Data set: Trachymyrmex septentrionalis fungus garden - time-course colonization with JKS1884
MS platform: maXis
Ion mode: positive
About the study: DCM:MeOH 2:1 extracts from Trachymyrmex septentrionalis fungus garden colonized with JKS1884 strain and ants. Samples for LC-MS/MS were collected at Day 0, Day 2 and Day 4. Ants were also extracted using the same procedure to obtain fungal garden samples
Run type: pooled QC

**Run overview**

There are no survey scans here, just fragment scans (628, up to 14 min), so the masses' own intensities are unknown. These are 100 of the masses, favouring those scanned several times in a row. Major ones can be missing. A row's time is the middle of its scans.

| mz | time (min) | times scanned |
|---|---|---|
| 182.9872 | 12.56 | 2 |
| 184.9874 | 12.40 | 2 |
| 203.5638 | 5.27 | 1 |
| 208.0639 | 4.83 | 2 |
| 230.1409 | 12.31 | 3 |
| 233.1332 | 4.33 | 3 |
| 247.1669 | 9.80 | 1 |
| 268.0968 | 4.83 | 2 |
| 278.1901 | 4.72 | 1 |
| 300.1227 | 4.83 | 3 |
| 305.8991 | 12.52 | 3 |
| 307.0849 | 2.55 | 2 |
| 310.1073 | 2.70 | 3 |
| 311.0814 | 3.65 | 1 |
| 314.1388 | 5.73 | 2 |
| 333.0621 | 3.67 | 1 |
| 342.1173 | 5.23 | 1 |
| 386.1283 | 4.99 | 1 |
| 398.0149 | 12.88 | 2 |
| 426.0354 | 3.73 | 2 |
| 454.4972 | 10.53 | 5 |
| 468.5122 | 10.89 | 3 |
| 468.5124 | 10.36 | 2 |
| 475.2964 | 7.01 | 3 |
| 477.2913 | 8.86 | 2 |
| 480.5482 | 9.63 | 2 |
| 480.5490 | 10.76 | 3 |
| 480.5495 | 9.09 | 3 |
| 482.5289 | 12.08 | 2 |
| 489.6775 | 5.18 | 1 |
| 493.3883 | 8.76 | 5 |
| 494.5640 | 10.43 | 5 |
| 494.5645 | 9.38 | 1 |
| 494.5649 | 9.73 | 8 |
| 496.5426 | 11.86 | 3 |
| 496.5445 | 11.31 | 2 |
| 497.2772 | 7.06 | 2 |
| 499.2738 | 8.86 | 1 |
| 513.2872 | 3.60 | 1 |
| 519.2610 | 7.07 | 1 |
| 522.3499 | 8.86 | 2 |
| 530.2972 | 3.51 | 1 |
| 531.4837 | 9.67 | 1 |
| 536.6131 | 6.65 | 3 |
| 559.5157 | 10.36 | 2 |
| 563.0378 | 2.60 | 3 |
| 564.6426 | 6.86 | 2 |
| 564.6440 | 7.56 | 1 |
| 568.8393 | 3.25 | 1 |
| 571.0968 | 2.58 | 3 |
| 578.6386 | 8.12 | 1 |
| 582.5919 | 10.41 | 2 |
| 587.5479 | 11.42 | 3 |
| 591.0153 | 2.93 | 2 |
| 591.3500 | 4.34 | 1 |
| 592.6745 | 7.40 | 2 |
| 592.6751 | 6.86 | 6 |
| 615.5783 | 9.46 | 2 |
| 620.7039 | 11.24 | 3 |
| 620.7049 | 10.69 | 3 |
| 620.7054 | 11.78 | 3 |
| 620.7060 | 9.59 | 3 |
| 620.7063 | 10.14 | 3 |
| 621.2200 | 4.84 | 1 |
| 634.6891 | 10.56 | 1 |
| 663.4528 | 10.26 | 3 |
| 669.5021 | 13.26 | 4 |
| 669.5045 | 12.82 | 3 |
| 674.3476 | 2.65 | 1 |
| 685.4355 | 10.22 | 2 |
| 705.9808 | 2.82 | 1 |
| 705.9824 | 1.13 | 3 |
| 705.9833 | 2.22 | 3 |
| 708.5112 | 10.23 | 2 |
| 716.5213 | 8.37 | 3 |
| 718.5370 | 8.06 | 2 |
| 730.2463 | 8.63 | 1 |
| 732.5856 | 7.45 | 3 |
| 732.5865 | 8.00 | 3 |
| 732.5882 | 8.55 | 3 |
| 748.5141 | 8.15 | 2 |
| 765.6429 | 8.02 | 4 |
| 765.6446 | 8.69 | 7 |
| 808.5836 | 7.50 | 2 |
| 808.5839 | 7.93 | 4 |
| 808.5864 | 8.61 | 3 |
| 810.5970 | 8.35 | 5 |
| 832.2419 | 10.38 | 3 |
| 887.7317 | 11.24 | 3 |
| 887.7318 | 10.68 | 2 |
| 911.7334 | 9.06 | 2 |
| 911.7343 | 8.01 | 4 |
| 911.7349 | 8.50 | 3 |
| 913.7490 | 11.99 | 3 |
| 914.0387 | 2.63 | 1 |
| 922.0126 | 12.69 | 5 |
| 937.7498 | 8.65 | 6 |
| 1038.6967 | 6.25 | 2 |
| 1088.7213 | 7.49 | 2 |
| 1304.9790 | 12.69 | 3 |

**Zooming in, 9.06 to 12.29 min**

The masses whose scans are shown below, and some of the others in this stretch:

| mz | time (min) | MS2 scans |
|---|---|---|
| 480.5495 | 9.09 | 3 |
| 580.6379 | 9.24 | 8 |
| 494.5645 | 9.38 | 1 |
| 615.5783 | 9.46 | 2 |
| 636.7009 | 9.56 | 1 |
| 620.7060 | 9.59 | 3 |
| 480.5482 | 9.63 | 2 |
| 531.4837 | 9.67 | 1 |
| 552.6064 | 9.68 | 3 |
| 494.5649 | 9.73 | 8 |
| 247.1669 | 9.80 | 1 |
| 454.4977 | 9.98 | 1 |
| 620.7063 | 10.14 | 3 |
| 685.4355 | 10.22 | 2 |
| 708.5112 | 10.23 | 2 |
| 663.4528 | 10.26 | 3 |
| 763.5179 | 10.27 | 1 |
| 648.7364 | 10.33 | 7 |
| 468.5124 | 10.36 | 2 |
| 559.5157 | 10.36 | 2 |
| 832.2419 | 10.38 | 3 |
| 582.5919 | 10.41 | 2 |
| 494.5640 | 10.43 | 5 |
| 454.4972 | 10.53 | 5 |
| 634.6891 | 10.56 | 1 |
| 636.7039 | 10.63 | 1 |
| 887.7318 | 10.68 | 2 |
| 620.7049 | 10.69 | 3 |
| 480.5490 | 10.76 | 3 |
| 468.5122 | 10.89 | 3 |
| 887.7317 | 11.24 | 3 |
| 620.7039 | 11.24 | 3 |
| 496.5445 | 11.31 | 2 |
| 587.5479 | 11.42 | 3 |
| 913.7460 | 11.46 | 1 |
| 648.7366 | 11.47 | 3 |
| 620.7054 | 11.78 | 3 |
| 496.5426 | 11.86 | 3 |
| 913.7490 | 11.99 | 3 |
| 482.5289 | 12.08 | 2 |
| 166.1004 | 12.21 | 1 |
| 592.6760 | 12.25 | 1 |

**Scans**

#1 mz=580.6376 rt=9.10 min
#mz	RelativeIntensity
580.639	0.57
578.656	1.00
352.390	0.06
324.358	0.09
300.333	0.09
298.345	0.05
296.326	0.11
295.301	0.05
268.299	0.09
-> Best ion formula, uncertain: C39H82NO+. A better scan would help confirm this. Much of the strong signal is not assigned to this ion.

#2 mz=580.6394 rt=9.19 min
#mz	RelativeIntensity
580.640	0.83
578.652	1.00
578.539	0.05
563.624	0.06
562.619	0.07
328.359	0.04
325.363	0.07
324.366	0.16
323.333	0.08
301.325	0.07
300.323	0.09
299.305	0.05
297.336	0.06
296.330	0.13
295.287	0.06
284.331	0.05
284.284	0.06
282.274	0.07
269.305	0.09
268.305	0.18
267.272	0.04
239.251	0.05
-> Best ion formula, uncertain: C39H82NO+. A better scan would help confirm this.

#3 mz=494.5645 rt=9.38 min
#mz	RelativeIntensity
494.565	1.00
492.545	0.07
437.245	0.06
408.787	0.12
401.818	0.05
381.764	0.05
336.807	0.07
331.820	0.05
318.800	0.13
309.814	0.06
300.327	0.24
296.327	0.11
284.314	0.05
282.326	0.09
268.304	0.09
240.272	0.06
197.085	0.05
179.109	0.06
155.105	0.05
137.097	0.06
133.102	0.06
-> Best ion formula, uncertain: C34H72N+.

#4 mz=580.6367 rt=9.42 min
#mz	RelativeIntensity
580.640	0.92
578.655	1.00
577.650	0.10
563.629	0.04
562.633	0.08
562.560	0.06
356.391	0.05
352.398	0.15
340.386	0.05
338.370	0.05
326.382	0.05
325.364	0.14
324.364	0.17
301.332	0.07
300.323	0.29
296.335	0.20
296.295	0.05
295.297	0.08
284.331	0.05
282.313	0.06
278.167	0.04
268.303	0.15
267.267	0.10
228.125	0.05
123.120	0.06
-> Best ion formula, uncertain: C39H82NO+. A better scan would help confirm this.

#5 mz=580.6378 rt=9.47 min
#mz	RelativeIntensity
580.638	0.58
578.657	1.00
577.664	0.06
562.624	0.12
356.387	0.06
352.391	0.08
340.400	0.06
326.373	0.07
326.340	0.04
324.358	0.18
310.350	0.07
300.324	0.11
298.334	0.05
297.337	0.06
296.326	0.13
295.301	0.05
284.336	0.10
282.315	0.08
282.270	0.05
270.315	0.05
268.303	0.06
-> Best ion formula, uncertain: C39H82NO+. A better scan would help confirm this.

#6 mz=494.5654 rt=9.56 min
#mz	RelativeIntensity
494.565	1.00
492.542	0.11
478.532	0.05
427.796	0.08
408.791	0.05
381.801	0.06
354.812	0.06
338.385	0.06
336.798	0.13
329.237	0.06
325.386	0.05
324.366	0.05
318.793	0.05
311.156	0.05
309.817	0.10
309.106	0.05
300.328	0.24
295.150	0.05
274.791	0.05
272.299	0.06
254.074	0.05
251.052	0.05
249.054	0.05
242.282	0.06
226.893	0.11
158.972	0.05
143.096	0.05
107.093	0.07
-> Best ion formula, uncertain: C34H72N+. A better scan would help confirm this.

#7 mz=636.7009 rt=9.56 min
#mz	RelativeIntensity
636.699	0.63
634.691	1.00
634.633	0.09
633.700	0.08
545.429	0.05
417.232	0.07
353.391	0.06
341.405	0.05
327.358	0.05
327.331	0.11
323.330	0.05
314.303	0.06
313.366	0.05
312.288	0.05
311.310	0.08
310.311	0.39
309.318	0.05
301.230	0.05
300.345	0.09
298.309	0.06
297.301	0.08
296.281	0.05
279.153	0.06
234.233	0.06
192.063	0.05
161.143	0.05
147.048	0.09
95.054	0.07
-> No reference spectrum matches. Tentative formulas, best first: C43H90NO+, score 0.22.

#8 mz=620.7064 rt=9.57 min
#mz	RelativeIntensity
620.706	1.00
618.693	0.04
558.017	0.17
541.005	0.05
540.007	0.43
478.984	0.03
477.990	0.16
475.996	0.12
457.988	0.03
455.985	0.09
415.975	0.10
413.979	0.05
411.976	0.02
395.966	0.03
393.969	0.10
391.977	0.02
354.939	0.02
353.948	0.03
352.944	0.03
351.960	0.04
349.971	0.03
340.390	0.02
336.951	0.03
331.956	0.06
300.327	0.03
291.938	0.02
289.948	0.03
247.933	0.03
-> Reads as inorganic or metal-containing ion. Estimated probability 0.80.

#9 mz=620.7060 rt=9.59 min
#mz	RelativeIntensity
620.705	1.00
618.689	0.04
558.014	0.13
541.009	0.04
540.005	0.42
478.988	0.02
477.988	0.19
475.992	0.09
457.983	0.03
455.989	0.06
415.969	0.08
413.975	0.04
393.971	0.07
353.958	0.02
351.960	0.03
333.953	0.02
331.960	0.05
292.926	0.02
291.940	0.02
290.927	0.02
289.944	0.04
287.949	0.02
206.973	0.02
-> Reads as inorganic or metal-containing ion. Estimated probability 0.80.

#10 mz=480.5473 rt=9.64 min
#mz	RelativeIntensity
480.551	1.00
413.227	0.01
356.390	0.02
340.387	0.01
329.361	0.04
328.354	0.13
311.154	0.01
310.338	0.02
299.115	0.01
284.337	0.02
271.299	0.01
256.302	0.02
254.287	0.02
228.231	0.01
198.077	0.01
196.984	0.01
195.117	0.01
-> Best ion formula, uncertain: C33H70N+. A better scan would help confirm this.

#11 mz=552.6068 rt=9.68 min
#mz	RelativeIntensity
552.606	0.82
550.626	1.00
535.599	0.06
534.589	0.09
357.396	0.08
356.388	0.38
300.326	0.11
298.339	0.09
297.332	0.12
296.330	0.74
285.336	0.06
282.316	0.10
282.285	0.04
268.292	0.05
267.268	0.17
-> Best ion formula, uncertain: C37H78NO+.

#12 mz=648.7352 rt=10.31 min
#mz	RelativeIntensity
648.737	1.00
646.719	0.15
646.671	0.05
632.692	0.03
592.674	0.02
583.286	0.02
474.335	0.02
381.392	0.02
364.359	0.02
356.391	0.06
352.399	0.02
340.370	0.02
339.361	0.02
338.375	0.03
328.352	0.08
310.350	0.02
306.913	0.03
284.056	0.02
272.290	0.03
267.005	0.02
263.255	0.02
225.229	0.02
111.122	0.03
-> Best ion formula, uncertain: C45H94N+.

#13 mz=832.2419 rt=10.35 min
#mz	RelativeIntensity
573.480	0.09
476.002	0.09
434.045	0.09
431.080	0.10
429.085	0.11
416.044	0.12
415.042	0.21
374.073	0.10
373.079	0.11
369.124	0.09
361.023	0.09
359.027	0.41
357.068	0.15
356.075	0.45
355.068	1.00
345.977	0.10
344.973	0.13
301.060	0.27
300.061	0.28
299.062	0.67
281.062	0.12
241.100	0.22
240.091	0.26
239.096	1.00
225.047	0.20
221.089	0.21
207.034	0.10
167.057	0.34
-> Reads as siloxane background ion. Estimated probability 0.95.

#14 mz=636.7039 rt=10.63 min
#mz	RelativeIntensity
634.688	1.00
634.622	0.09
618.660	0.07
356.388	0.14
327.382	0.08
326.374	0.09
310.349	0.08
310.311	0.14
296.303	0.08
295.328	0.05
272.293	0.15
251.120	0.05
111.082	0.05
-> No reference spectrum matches. Tentative formulas, best first: C43H90NO+, score 0.44.

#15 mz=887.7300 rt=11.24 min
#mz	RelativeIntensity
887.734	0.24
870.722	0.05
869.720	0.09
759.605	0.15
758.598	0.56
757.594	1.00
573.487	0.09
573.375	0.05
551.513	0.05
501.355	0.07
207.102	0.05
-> Best ion formula, uncertain: C53H100NaO8+.

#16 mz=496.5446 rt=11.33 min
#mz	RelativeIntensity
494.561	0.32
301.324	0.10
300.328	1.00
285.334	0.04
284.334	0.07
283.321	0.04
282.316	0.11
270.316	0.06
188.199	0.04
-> The ion is C33H70NO+. Estimated probability 1.00.
Assigned peaks: 270.316 = C18H40N+; 282.316 = C19H40N+; 284.334 = C19H42N+; 300.328 = C19H42NO+ (loss of C14H28)

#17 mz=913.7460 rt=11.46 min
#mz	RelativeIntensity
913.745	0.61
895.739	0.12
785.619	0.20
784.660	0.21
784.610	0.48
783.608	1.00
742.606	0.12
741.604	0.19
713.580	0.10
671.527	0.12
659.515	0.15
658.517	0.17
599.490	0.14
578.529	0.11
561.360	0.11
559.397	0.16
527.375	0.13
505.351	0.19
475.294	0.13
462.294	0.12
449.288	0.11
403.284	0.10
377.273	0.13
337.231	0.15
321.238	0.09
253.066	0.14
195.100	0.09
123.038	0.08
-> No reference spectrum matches. Formula: undetermined. Precursor loses H2O to 895.739.

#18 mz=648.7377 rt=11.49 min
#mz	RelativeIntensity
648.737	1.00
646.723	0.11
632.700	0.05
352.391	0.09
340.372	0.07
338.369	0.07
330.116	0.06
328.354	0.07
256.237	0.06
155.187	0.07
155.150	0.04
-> Best ion formula, uncertain: C45H94N+.

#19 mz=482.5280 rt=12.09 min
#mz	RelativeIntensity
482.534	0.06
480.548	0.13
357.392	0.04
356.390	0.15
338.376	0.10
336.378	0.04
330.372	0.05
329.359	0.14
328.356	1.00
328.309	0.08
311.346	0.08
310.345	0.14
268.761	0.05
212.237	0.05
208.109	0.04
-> Best ion formula, uncertain: C32H68NO+. The call may need more than this one scan.

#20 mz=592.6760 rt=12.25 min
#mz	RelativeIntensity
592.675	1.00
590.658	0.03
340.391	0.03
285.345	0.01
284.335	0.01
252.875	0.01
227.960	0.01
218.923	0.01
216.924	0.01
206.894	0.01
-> Best ion formula, uncertain: C41H86N+.

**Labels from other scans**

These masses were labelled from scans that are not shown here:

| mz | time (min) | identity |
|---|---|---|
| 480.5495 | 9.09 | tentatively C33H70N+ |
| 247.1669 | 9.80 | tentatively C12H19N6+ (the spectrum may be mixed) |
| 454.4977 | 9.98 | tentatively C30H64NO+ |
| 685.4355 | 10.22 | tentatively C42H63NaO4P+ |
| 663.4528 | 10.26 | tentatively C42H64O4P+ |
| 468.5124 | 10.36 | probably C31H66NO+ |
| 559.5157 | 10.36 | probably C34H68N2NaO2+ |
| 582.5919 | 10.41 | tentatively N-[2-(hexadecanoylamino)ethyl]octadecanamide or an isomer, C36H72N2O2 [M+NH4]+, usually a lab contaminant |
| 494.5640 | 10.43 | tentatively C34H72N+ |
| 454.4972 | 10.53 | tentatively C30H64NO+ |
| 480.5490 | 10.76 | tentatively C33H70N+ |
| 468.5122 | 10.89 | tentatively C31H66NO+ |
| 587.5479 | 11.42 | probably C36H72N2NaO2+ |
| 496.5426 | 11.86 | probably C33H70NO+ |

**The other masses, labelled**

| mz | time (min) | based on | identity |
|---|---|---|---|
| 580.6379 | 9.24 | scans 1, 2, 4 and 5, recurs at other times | tentatively C39H82NO+ (the spectrum may be mixed) (perhaps background, or a peak's tail) |
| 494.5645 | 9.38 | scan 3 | tentatively C34H72N+ |
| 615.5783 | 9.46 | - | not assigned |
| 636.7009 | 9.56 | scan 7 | not assigned |
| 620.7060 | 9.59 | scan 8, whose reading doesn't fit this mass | not assigned |
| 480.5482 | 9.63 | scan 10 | tentatively C33H70N+ |
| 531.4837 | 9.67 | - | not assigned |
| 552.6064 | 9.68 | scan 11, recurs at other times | tentatively C37H78NO+ (perhaps background, or a peak's tail) |
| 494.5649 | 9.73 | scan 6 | tentatively C34H72N+ |
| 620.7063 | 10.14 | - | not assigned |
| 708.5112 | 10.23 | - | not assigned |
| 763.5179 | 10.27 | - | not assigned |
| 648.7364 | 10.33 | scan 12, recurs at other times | tentatively C45H94N+ (perhaps background, or a peak's tail) |
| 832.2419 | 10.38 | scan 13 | probably a siloxane background ion |
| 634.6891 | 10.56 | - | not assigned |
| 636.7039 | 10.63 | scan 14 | not assigned |
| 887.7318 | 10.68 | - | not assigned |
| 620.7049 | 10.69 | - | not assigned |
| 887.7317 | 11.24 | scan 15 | tentatively C53H100NaO8+ |
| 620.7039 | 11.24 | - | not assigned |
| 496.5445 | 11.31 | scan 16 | C33H70NO+ |
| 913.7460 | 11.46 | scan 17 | not assigned |
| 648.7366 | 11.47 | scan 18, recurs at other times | tentatively C45H94N+ (perhaps background, or a peak's tail) |
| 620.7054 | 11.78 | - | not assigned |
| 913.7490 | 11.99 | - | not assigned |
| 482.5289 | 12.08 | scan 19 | tentatively C32H68NO+ |
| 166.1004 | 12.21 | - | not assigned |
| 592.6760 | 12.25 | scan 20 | tentatively C41H86N+ |